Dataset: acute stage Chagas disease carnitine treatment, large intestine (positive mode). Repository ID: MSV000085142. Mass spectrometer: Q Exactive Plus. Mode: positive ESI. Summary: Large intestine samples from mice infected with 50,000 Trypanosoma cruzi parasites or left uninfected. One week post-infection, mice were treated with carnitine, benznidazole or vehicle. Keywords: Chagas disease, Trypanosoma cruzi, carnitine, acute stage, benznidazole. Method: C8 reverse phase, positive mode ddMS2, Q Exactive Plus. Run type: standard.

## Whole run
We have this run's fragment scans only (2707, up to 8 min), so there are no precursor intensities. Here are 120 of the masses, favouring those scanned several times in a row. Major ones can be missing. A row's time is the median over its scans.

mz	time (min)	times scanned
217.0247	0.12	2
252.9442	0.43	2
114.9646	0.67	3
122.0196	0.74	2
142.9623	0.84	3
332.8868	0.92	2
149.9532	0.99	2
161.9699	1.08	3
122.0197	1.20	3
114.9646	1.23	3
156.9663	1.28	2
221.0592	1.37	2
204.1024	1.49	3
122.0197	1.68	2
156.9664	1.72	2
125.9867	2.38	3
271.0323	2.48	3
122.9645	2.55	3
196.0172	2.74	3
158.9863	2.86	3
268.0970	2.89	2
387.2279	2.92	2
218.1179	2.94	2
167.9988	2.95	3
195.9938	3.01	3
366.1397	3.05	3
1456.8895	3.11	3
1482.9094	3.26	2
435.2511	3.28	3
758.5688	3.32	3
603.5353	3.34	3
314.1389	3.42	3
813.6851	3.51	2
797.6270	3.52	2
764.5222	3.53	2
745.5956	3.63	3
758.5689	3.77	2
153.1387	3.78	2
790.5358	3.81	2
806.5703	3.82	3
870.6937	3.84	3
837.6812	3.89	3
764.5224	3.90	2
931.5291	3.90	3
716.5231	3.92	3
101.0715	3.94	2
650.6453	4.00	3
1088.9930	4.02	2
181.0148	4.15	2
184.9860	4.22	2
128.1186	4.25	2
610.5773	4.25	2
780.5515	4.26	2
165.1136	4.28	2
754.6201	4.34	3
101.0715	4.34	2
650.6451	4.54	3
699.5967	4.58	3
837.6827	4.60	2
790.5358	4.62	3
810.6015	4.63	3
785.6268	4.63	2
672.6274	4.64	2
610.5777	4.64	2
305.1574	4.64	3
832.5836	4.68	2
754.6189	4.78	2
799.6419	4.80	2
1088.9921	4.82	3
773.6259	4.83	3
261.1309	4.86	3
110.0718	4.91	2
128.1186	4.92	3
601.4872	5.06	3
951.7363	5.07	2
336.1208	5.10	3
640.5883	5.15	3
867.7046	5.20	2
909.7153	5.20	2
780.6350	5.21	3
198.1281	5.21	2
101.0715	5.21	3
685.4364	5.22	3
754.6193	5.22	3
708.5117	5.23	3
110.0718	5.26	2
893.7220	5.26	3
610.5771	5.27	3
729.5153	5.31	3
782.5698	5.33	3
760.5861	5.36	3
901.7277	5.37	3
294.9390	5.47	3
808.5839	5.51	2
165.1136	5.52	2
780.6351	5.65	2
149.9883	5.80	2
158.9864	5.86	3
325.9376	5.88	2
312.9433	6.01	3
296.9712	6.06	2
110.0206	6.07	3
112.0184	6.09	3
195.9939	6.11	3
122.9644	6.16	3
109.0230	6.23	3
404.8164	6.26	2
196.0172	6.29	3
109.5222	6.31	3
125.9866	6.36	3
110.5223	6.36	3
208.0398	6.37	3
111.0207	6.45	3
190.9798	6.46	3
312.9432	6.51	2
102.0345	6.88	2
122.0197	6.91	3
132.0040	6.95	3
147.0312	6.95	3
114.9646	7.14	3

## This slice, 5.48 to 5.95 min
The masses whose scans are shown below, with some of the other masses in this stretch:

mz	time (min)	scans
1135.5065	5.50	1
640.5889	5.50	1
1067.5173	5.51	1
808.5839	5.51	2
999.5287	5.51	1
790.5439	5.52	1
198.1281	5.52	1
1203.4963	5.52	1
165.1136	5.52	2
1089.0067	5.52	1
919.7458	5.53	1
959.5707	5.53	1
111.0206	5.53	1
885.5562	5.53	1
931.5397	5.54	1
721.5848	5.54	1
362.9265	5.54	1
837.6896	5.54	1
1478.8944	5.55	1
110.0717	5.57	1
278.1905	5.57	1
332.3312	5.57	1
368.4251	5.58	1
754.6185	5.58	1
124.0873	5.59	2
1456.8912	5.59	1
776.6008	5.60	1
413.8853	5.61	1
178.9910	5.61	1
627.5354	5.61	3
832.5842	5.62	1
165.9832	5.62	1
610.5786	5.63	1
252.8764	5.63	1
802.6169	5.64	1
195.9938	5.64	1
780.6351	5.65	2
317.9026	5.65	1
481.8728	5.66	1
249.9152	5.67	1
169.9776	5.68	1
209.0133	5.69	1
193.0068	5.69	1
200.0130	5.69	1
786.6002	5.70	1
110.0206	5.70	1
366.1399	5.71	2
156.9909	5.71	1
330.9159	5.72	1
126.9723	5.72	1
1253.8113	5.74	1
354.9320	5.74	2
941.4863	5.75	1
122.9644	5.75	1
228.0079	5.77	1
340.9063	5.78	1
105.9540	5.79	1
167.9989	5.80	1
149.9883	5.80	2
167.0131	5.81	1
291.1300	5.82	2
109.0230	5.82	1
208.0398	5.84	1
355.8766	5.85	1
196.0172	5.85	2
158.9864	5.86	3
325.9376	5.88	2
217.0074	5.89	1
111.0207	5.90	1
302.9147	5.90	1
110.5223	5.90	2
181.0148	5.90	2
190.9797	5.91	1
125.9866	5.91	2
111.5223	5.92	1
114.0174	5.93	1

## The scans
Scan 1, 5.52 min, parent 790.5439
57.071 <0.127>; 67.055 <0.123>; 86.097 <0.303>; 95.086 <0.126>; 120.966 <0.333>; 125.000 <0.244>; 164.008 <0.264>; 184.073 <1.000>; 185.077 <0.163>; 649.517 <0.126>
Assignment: Small ions: 95.086 C7H11+, 86.097 C5H12N+, 67.055 C5H7+. No confident formula. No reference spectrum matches.

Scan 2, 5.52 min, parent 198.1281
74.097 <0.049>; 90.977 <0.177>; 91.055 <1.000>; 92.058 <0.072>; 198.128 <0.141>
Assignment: Composition C14H16N+; not identified further. Estimated probability 1.00.
Peak formulas, by exact mass: 91.055 C7H7+ (loss of C7H9N); 198.128 C14H16N+ (precursor)

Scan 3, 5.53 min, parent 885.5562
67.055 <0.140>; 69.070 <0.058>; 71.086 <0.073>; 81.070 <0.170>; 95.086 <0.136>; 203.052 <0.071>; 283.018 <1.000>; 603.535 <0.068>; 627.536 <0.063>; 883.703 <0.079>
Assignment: Small ions: 95.086 C7H11+, 81.070 C6H9+, 71.086 C5H11+, 69.070 C5H9+, 67.055 C5H7+. No confident formula. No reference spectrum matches.

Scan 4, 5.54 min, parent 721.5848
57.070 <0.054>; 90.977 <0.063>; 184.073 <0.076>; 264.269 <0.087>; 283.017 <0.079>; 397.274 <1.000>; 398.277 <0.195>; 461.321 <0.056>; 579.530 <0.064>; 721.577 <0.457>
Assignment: Small ions: 57.070 C4H9+. No confident formula. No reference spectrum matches.

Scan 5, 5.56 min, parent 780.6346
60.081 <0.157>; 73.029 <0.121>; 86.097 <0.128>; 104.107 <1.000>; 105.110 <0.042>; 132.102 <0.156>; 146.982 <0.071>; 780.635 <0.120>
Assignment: Ion C46H86NO8+, likely [M]+ of C46H86NO8; structure open. Estimated probability 0.89. Class: Glycerolipids.
Peak formulas, by exact mass: 60.081 C3H10N+; 73.029 C3H5O2+; 86.097 C5H12N+; 104.107 C5H14NO+; 132.102 C6H14NO2+; 780.635 C46H86NO8+ (precursor)

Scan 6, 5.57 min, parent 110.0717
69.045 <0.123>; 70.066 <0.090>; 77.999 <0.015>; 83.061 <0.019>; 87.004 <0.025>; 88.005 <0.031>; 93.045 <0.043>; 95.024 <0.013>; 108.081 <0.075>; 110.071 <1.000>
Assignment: Composition C5H8N3+; not identified further. Estimated probability 1.00.
Peak formulas, by exact mass: 69.045 C3H5N2+ (loss of C2H3N); 70.066 C4H8N+ (loss of CN2); 83.061 C4H7N2+ (loss of HCN); 93.045 C5H5N2+ (loss of NH3); 110.071 C5H8N3+ (precursor)

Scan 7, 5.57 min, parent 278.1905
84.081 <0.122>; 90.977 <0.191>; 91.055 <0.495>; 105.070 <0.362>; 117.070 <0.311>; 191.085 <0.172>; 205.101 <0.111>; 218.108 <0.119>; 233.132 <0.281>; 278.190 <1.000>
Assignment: Composition C20H24N+; not identified further. Estimated probability 1.00. Class: Dibenzocycloheptenes.
Peak formulas, by exact mass: 84.081 C5H10N+ (loss of C15H14); 91.055 C7H7+ (loss of C13H17N); 105.070 C8H9+ (loss of C12H15N); 117.070 C9H9+ (loss of C11H15N); 191.085 C15H11+ (loss of C5H13N); 205.101 C16H13+ (loss of C4H11N); 218.108 C17H14+•; 233.132 C18H17+ (loss of C2H7N); 278.190 C20H24N+ (precursor)

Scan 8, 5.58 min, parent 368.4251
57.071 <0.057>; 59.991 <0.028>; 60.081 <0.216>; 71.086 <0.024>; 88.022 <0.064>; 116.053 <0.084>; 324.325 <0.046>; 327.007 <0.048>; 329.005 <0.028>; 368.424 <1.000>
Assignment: Tentatively docosyl(trimethyl)azanium, CCCCCCCCCCCCCCCCCCCCCC[N+](C)(C)C or a related isomer (C25H54N, [M]+).

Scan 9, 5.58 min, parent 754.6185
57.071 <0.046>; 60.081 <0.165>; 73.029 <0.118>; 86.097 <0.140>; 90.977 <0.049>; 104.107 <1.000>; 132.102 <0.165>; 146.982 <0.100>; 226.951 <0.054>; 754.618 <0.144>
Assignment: Ion formula probably C44H84NO8+.
Peak formulas, by exact mass: 57.071 C4H9+; 60.081 C3H10N+; 73.029 C3H5O2+; 86.097 C5H12N+; 104.107 C5H14NO+; 132.102 C6H14NO2+; 754.618 C44H84NO8+ (precursor)

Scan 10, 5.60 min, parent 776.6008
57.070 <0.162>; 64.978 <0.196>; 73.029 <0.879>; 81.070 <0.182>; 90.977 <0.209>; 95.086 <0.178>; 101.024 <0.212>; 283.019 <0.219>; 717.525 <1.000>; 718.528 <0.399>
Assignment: Small ions: 101.024 C4H5O3+, 95.086 C7H11+, 81.070 C6H9+, 73.029 C3H5O2+, 57.070 C4H9+. No confident formula. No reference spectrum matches.

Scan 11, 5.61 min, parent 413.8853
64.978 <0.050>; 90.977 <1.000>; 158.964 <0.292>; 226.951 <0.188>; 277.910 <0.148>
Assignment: Likely inorganic or metal-containing ion. Estimated probability 0.80.

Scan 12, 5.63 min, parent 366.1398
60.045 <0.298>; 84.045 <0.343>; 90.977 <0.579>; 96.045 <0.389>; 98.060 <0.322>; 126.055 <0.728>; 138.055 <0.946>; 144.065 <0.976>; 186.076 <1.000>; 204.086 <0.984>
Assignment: Composition C14H24NO10+; not identified further. Estimated probability 1.00. Class: Organooxygen compounds.
Peak formulas, by exact mass: 60.045 C2H6NO+; 84.045 C4H6NO+; 96.045 C5H6NO+; 98.060 C5H8NO+; 126.055 C6H8NO2+; 138.055 C7H8NO2+; 144.065 C6H10NO3+; 186.076 C8H12NO4+ (loss of C6H12O6); 204.086 C8H14NO5+ (loss of C6H10O5)

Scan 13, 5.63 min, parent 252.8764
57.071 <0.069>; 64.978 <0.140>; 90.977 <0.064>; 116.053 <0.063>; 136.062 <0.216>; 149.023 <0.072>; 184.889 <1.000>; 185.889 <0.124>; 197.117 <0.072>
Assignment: No confident formula. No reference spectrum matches.

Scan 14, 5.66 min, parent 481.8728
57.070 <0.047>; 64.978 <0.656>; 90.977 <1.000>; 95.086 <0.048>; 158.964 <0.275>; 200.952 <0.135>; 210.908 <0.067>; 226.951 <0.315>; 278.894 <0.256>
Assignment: Likely inorganic or metal-containing ion. Estimated probability 0.80.

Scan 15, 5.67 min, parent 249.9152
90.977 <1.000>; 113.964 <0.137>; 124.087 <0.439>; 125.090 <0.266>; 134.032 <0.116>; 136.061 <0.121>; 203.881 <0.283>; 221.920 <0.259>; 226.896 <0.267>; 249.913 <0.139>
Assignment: Likely inorganic or metal-containing ion. Estimated probability 0.65.

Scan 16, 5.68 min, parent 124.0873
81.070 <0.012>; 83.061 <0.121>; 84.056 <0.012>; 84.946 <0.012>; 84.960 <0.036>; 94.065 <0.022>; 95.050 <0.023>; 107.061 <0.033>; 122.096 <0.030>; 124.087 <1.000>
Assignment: Composition C6H10N3+; not identified further. Estimated probability 0.91.
Peak formulas, by exact mass: 83.061 C4H7N2+ (loss of C2H3N); 84.056 C3H6N3+ (loss of C3H4); 107.061 C6H7N2+ (loss of NH3); 124.087 C6H10N3+ (precursor)

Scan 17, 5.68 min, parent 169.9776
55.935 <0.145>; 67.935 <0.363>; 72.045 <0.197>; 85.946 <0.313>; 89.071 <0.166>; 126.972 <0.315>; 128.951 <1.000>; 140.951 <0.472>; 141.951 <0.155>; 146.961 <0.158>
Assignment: Likely inorganic or metal-containing ion. Estimated probability 0.80.

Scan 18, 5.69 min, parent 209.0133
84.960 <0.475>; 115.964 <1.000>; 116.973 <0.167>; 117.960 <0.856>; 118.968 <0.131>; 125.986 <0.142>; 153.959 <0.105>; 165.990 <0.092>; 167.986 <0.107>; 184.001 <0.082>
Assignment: Likely inorganic or metal-containing ion. Estimated probability 0.80.

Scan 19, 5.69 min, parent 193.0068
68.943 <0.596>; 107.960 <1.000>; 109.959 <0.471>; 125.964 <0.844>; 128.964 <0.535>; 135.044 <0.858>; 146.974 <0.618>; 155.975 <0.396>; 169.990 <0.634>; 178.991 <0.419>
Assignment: Likely inorganic or metal-containing ion. Estimated probability 0.65.

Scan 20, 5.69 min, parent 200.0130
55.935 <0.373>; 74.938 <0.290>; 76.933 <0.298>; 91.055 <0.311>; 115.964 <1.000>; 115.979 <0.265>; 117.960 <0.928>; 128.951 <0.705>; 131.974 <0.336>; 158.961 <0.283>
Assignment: Likely inorganic or metal-containing ion. Estimated probability 0.80.

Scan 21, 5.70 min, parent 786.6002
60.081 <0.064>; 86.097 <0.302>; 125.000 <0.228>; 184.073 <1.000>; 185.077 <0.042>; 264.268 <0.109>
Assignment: PC 36:2, C44H84NO8P, [M+H]+; phosphatidylcholine by its class-specific fragments.
Peak formulas, by exact mass: 60.081 C3H10N+; 86.097 C5H12N+; 125.000 C2H6O4P+; 184.073 C5H15NO4P+

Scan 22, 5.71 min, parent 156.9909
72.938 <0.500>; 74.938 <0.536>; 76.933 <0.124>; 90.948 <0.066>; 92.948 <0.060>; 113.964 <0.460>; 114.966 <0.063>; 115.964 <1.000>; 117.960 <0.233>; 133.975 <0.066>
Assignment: Likely inorganic or metal-containing ion. Estimated probability 0.80.

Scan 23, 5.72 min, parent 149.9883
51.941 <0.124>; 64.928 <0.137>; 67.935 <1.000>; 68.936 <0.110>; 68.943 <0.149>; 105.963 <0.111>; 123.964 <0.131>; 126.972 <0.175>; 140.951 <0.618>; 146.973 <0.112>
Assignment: Likely inorganic or metal-containing ion. Estimated probability 0.80.

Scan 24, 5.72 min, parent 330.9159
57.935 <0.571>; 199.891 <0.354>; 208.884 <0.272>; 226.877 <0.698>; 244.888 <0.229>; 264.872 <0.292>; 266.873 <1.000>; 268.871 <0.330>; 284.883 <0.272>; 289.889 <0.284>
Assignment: Likely inorganic or metal-containing ion. Estimated probability 0.80.

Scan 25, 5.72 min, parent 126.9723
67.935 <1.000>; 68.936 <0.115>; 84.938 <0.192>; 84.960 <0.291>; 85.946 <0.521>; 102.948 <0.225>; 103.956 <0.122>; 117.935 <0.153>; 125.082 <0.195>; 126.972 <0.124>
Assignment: Reads as chromium adduct ion (CrC2H5NO2+). Estimated probability 0.69.

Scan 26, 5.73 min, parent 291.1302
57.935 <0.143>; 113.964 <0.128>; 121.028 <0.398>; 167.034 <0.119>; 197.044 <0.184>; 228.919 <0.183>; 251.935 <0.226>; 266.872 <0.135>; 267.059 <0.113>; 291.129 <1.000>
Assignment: Ion formula probably C20H20P+. A better scan would help confirm this. Much of the strong signal is not assigned to this ion.

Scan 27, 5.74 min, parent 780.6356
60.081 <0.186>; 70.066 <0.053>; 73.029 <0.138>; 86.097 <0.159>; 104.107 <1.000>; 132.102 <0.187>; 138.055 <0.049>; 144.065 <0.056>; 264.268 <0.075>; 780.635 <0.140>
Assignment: Ion C46H86NO8+, likely [M]+ of C46H86NO8; structure open. Estimated probability 0.86. Class: Glycerolipids.
Peak formulas, by exact mass: 60.081 C3H10N+; 70.066 C4H8N+; 73.029 C3H5O2+; 86.097 C5H12N+; 104.107 C5H14NO+; 132.102 C6H14NO2+; 138.055 C7H8NO2+; 144.065 C6H10NO3+; 264.268 C18H34N+; 780.635 C46H86NO8+ (precursor)

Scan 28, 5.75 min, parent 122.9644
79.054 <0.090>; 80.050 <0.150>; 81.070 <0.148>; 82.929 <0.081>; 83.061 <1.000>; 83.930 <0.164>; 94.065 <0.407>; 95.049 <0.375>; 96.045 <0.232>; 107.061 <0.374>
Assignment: No confident formula. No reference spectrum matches.

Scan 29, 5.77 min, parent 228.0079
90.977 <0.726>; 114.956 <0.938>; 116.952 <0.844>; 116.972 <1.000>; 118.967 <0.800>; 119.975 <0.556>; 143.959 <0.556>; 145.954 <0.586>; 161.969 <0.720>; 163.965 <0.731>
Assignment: Likely inorganic or metal-containing ion. Estimated probability 0.80.

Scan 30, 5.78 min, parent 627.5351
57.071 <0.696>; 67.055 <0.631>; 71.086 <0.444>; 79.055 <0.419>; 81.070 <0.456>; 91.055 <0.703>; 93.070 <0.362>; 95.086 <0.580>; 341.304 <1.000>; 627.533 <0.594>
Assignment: Small ions: 95.086 C7H11+, 93.070 C7H9+, 91.055 C7H7+, 81.070 C6H9+, 79.055 C6H7+, 71.086 C5H11+, 67.055 C5H7+. No confident formula. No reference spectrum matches.

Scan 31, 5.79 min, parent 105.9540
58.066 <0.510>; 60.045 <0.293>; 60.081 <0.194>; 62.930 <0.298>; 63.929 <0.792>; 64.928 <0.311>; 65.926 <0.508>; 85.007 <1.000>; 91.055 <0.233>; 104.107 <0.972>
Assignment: Likely inorganic or metal-containing ion. A better scan would help confirm this. Estimated probability 0.76.

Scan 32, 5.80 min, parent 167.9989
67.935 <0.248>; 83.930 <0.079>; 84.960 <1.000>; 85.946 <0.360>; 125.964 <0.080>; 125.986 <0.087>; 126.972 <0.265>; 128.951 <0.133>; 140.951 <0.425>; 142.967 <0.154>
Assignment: Likely inorganic or metal-containing ion. Estimated probability 0.80.

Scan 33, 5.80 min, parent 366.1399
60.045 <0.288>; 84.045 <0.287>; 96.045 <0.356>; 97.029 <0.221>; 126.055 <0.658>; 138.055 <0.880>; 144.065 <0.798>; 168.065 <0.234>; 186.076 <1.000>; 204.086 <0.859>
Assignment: Composition C14H24NO10+; not identified further. Estimated probability 1.00. Class: Organooxygen compounds.
Peak formulas, by exact mass: 60.045 C2H6NO+; 84.045 C4H6NO+; 96.045 C5H6NO+; 97.029 C5H5O2+; 126.055 C6H8NO2+; 138.055 C7H8NO2+; 144.065 C6H10NO3+; 168.065 C8H10NO3+ (loss of C6H14O7); 186.076 C8H12NO4+ (loss of C6H12O6); 204.086 C8H14NO5+ (loss of C6H10O5)

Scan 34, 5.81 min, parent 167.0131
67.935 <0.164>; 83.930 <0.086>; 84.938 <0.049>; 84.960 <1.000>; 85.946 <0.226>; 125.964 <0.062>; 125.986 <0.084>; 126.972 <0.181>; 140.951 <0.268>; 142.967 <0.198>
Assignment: Likely inorganic or metal-containing ion. Estimated probability 0.80.

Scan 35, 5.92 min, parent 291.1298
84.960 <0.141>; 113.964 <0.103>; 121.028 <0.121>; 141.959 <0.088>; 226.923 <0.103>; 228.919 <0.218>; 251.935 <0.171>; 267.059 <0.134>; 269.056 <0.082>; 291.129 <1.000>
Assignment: No confident formula. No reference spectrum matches.

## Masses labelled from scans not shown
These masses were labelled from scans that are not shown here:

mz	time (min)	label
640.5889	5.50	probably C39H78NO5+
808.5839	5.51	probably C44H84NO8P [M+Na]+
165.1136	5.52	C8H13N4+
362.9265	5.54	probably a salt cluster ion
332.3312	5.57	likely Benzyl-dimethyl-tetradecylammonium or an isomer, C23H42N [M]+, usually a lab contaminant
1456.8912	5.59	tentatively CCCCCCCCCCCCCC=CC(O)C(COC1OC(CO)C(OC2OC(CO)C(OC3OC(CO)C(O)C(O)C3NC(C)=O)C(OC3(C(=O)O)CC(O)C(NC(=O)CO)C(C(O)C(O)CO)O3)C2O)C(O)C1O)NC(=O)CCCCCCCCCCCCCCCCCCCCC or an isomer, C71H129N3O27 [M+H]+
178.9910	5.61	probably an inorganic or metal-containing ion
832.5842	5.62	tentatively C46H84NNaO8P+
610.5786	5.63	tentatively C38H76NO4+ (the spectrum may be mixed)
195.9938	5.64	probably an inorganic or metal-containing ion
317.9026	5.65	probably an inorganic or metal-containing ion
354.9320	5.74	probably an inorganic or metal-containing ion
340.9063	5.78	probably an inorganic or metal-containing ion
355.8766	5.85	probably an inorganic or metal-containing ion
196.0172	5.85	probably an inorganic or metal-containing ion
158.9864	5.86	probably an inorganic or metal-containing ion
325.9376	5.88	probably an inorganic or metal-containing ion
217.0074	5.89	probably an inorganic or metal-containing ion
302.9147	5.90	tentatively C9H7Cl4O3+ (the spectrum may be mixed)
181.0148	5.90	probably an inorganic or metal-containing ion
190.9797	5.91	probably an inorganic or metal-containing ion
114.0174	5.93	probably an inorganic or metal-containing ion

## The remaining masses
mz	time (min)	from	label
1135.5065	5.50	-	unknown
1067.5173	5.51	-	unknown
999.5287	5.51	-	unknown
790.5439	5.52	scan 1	unknown
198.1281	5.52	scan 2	C14H16N+
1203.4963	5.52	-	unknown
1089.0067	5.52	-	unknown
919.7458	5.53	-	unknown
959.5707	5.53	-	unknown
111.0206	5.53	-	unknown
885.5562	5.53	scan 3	unknown
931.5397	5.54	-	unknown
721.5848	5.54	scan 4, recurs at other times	unknown (perhaps background, or a peak's tail)
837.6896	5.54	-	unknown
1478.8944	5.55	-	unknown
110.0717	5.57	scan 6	C5H8N3+
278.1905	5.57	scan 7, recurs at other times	C20H24N+ (perhaps background, or a peak's tail)
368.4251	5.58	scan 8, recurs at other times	tentatively docosyl(trimethyl)azanium or an isomer, C25H54N [M]+, usually a lab contaminant (perhaps background, or a peak's tail)
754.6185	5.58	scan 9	tentatively C44H84NO8+
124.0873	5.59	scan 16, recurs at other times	C6H10N3+ (perhaps background, or a peak's tail)
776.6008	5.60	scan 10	unknown
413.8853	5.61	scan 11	probably an inorganic or metal-containing ion
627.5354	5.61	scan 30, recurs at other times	unknown (perhaps background, or a peak's tail)
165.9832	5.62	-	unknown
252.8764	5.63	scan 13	unknown
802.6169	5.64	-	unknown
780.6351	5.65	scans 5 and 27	probably C46H86NO8 [M]+
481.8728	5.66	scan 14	probably an inorganic or metal-containing ion
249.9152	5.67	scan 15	probably an inorganic or metal-containing ion
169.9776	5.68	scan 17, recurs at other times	probably an inorganic or metal-containing ion (perhaps background, or a peak's tail)
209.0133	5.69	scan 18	probably an inorganic or metal-containing ion
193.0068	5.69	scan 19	probably an inorganic or metal-containing ion
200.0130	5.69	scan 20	probably an inorganic or metal-containing ion
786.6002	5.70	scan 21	PC 36:2, C44H84NO8P [M+H]+
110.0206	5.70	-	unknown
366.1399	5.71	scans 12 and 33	C14H24NO10+
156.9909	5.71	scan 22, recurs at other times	probably an inorganic or metal-containing ion (perhaps background, or a peak's tail)
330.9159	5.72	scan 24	probably an inorganic or metal-containing ion
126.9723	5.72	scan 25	probably a chromium adduct ion
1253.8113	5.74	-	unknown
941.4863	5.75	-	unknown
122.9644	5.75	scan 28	unknown
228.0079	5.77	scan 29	probably an inorganic or metal-containing ion
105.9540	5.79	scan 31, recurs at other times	probably an inorganic or metal-containing ion (perhaps background, or a peak's tail)
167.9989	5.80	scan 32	probably an inorganic or metal-containing ion
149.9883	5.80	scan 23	probably an inorganic or metal-containing ion
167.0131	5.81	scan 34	probably an inorganic or metal-containing ion
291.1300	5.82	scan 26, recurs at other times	tentatively C20H20P+ (the spectrum may be mixed) (perhaps background, or a peak's tail)
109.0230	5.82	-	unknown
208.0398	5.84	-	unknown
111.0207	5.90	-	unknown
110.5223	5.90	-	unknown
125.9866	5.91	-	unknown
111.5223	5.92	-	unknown